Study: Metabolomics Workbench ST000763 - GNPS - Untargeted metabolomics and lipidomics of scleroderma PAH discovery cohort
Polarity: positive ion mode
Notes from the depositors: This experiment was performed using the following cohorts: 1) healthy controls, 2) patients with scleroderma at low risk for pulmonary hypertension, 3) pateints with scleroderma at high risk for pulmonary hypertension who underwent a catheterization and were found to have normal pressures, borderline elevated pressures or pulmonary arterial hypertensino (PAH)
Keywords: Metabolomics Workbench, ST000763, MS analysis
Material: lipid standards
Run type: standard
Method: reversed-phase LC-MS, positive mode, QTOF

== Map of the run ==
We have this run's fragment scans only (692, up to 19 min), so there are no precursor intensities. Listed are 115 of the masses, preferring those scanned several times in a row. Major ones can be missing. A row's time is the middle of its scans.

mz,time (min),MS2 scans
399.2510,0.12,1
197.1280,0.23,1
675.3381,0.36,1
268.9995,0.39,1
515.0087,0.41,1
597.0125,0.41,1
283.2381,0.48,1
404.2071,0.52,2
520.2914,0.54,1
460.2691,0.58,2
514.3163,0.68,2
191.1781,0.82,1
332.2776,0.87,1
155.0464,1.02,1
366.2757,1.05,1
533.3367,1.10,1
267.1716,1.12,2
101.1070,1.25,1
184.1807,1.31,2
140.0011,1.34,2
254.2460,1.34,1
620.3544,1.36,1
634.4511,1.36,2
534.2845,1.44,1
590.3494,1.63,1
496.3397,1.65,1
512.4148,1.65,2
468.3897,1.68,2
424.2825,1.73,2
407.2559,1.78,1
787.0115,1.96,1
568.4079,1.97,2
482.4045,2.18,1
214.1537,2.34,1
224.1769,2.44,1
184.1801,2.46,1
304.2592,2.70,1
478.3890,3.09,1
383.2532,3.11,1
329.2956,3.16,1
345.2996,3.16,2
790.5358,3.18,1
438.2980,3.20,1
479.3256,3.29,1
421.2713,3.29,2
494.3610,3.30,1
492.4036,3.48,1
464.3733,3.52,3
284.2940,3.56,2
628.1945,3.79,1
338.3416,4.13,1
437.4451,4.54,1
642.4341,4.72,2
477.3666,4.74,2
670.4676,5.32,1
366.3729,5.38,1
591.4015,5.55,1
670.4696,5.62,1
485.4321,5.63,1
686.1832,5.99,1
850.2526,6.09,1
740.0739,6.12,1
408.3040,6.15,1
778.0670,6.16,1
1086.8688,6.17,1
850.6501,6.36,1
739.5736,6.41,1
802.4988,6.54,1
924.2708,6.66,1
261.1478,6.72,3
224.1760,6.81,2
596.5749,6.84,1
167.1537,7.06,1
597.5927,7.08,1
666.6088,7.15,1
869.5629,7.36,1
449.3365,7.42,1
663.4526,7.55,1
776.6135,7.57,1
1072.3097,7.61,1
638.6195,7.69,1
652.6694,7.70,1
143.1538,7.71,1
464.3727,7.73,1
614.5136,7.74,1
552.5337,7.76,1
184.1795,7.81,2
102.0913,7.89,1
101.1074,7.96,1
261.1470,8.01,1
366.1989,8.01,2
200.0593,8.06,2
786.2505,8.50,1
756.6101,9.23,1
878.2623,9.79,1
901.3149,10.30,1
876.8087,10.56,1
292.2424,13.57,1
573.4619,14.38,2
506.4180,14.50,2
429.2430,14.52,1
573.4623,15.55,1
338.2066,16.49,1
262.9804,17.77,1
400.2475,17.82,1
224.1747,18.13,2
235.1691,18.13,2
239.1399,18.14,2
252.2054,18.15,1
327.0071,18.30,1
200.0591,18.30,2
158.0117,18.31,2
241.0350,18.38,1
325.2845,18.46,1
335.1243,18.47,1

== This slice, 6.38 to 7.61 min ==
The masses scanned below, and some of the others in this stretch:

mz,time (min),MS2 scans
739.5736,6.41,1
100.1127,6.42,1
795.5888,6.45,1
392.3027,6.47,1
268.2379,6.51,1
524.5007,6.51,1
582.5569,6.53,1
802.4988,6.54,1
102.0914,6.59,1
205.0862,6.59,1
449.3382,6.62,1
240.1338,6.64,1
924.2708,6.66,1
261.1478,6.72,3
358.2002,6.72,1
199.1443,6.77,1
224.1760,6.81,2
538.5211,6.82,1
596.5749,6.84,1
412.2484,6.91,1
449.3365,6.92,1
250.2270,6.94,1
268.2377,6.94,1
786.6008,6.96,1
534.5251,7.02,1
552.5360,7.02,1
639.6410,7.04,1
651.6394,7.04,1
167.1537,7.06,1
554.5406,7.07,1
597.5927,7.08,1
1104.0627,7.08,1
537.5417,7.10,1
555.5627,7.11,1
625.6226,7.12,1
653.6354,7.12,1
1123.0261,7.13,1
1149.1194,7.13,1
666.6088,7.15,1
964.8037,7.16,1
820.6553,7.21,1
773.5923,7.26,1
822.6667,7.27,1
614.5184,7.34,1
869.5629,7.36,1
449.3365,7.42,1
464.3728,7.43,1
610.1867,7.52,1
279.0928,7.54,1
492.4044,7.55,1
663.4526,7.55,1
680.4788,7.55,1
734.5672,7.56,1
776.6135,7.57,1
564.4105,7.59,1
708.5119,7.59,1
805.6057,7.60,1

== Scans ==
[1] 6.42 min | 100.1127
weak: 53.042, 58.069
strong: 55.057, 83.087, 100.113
Ion formula C6H14N+; adduct and structure open.

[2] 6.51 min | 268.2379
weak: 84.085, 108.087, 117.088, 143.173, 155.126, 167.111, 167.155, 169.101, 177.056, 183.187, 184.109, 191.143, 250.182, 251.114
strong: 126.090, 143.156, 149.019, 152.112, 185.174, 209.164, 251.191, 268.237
Neutral losses: C3H9N to 209.164. Fragments with one fitting formula: 167.155 C10H19N2+.

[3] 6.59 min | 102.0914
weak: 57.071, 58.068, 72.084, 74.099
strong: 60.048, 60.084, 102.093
Ion formula probably C5H12NO+.

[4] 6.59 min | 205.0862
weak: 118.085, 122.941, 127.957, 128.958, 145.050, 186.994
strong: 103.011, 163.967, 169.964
Likely inorganic or metal-containing ion. Estimated probability 0.80.

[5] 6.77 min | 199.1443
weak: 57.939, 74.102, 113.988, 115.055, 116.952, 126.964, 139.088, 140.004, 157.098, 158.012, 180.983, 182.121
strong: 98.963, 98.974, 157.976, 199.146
Neutral losses: C3H6 to 157.098.

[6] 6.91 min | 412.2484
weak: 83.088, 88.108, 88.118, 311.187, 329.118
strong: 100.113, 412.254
Formula candidates: C25H34NO4+, score 0.37. Fragments with one fitting formula: 100.113 C6H14N+.

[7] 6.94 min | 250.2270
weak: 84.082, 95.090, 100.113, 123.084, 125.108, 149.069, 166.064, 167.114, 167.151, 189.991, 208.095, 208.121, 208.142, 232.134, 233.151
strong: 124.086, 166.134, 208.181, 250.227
Likely formula C15H27N3 ([M+H]+, ion C15H28N3+). Estimated probability 0.86.
Peak formulas, by exact mass: 84.082 C5H10N+; 100.113 C6H14N+; 124.086 C6H10N3+; 125.108 C7H13N2+; 166.134 C9H16N3+ (loss of C6H12); 208.181 C12H22N3+ (loss of C3H6); 250.227 C15H28N3+ (precursor)

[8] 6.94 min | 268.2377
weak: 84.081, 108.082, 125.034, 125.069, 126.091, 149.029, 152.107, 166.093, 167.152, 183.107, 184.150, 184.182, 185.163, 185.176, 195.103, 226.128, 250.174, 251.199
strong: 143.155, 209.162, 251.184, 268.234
Fragments with one fitting formula: 143.155 C8H19N2+, 84.081 C5H10N+. Often a marker: 84.081 (lysine or pipecolate immonium); isomers are possible.

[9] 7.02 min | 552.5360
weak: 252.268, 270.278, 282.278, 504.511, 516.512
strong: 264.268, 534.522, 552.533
Level 3: Cer 18:1;O2/17:0 | C35H69NO3 | [M+H]+.
Peak formulas, by exact mass: 252.268 C17H34N+; 264.268 C18H34N+; 282.278 C18H36NO+; 504.511 C34H66NO+ (loss of CH4O2); 516.512 C35H66NO+ (loss of 2 H2O); 534.522 C35H68NO2+ (loss of H2O); 552.533 C35H70NO3+ (precursor)

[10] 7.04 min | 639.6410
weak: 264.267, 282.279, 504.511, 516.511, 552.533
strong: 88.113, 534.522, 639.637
Formula candidates: C40H83N2O3+, score 0.27. Fragments with one fitting formula: 88.113 C5H14N+.

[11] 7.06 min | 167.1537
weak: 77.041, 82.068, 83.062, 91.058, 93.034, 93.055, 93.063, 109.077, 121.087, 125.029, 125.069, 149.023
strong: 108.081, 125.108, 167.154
Formula candidates: C10H19N2+, score 0.61. If right, neutral C10H18N2, [M+H]+. Under C10H19N2+: fragment formulas: 125.108 C7H13N2+, 108.081 C7H10N+. Neutral losses: C3H6 to 125.108, C3H9N to 108.081.

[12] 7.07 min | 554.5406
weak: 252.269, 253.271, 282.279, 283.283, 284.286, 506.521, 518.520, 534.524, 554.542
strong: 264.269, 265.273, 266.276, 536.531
Ion formula probably C35H70NO3+. What was isolated is the M+2 isotope of that ion.

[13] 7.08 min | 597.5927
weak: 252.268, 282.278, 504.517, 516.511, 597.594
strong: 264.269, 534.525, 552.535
Likely the lipid Cer 37:1;O2 (C37H73NO3, [M+NH4]+). Estimated probability 0.81.
Peak formulas, by exact mass: 252.268 C17H34N+; 264.269 C18H34N+; 282.278 C18H36NO+; 516.511 C35H66NO+; 534.525 C35H68NO2+; 552.535 C35H70NO3+ (loss of C2H7N); 597.594 C37H77N2O3+ (precursor)

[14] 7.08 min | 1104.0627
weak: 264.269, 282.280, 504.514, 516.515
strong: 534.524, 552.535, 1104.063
Comes out with scan 9, and together they fit one molecule, C35H69NO3, as [M+H]+ there and [2M+H]+ here. That would make the ion C70H139N2O6+.

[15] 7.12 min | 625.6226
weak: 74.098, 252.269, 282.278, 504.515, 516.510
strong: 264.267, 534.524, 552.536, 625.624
Likely inorganic or metal-containing ion. A better scan would help confirm this. Estimated probability 0.57.

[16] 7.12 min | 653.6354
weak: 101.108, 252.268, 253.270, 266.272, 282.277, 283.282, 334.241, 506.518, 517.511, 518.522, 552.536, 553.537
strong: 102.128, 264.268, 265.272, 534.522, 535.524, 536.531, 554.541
Formula candidates: C44H81N2O+, score 0.12. Fragments with one fitting formula: 102.128 C6H16N+, 101.108 C5H13N2+.

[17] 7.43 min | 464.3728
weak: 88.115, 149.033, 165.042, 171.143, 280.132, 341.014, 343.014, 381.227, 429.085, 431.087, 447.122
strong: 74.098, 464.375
Ion formula probably C28H50NO4+. A better scan would help confirm this.

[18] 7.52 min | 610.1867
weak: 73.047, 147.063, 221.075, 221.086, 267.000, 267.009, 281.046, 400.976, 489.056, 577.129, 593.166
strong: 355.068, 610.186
Likely siloxane background ion. Estimated probability 0.95.

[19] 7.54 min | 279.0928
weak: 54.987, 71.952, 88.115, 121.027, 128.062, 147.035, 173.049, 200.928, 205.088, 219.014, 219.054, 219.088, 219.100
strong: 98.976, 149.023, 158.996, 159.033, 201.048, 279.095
Ion formula C18H16OP+; adduct and structure open. Some main peaks are unassigned, so the spectrum may be mixed.

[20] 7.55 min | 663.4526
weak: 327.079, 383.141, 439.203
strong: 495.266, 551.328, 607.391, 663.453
C42H63O4P, seen as [M+H]+. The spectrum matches Tris(2,4-di-tert-butylphenyl)phosphate, CC(C)(C)c1ccc(OP(=O)(Oc2ccc(C(C)(C)C)cc2C(C)(C)C)Oc2ccc(C(C)(C)C)cc2C(C)(C)C)c(C(C)(C)C)c1 (MSI level 2).
Peak formulas, by exact mass: 383.141 C22H24O4P+; 439.203 C26H32O4P+; 495.266 C30H40O4P+; 551.328 C34H48O4P+; 607.391 C38H56O4P+ (loss of C4H8); 663.453 C42H64O4P+ (precursor)

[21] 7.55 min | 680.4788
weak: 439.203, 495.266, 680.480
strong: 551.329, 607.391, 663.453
Elutes with scan 20, and the two masses fit one molecule, C42H63O4P, as [M+H]+ there and [M+NH4]+ here. Likely Tris(2,4-di-tert-butylphenyl)phosphate, CC(C)(C)c1ccc(OP(=O)(Oc2ccc(C(C)(C)C)cc2C(C)(C)C)Oc2ccc(C(C)(C)C)cc2C(C)(C)C)c(C(C)(C)C)c1 (C42H63O4P, [M+NH4]+). Estimated probability 0.73.
Candidates for C42H63O4P [M+NH4]+, with the chance of each: Tris(2,4-di-tert-butylphenyl)phosphate, CC(C)(C)c1ccc(OP(=O)(Oc2ccc(C(C)(C)C)cc2C(C)(C)C)Oc2ccc(C(C)(C)C)cc2C(C)(C)C)c(C(C)(C)C)c1, p=73%; tris(3,5-ditert-butylphenyl) phosphate, CC(C)(C)c1cc(OP(=O)(Oc2cc(C(C)(C)C)cc(C(C)(C)C)c2)Oc2cc(C(C)(C)C)cc(C(C)(C)C)c2)cc(C(C)(C)C)c1, p=4%; not listed, p=23%
Peak formulas, by exact mass: 439.203 C26H32O4P+; 495.266 C30H40O4P+; 551.329 C34H48O4P+; 607.391 C38H56O4P+ (loss of C4H11N); 663.453 C42H64O4P+ (loss of NH3); 680.480 C42H67NO4P+ (precursor)

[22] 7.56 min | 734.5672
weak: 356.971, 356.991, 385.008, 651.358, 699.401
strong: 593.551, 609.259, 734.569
Lipid: PE 35:0 (C40H80NO8P, [M+H]+).
Peak formulas, by exact mass: 593.551 C38H73O4+; 734.569 C40H81NO8P+ (precursor)

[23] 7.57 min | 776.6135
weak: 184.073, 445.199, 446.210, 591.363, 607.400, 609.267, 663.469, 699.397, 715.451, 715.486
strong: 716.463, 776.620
Ion formula probably C43H87NO8P+. A better scan would help confirm this.

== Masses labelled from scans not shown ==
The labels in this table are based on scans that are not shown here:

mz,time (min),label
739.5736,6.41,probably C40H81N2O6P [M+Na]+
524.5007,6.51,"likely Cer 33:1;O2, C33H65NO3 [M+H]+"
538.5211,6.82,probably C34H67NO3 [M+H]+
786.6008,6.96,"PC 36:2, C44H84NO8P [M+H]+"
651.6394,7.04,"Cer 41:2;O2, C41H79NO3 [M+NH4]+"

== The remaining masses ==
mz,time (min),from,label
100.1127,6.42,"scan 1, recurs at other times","probably C6H14N+ (perhaps background, or a peak's tail)"
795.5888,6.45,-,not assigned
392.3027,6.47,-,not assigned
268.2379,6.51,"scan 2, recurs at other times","not assigned (perhaps background, or a peak's tail)"
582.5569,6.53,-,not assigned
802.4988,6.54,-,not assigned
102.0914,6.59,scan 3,tentatively C5H12NO+
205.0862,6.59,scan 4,probably an inorganic or metal-containing ion
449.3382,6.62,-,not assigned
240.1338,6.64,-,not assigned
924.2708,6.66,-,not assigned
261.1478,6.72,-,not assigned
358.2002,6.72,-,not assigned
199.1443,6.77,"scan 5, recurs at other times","not assigned (perhaps background, or a peak's tail)"
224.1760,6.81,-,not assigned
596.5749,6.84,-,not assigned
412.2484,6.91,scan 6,not assigned
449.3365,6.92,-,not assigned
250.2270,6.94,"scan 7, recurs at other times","probably C15H27N3 [M+H]+ (perhaps background, or a peak's tail)"
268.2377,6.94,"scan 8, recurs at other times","not assigned (perhaps background, or a peak's tail)"
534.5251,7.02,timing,probably [M+H-H2O]+ of the molecule that gives 552.5360 (Cer 18:1;O2/17:0)
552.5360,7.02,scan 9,"Cer 18:1;O2/17:0, C35H69NO3 [M+H]+"
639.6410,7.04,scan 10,not assigned
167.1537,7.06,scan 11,not assigned
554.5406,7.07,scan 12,perhaps an isotope peak of C35H70NO3+
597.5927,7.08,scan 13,"likely Cer 37:1;O2, C37H73NO3 [M+NH4]+"
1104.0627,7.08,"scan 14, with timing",probably [2M+H]+ of the molecule that gives 552.5360 (Cer 18:1;O2/17:0)
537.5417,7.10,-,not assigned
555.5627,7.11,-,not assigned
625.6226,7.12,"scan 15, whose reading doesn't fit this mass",not assigned
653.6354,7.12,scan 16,not assigned
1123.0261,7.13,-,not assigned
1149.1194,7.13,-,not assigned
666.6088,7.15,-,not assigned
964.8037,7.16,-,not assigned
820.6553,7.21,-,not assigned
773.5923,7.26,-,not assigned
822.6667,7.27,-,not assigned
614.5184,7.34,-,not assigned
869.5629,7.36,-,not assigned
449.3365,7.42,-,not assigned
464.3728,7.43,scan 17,tentatively C28H50NO4+
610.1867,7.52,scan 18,probably a siloxane background ion
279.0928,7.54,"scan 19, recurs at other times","probably C18H16OP+ (the spectrum may be mixed) (perhaps background, or a peak's tail)"
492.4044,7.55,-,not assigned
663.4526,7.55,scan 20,"putatively Tris(2,4-di-tert-butylphenyl)phosphate, C42H63O4P [M+H]+, usually a lab contaminant"
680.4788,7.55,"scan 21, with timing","probably [M+NH4]+ of the molecule that gives 663.4526 (putatively Tris(2,4-di-tert-butylphenyl)phosphate), usually a lab contaminant"
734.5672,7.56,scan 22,"PE 35:0, C40H80NO8P [M+H]+"
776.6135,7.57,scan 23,tentatively C43H87NO8P+
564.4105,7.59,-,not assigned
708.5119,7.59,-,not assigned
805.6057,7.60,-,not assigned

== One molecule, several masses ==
- At 7.02 min, 3 masses probably come from one molecule, Cer 18:1;O2/17:0 (C35H69NO3): 552.5360 [M+H]+, 534.5251 [M+H-H2O]+ and 1104.0627 [2M+H]+.
- At 7.55 min, 2 masses probably come from one molecule, putatively Tris(2,4-di-tert-butylphenyl)phosphate (C42H63O4P), usually a lab contaminant: 663.4526 [M+H]+ and 680.4788 [M+NH4]+.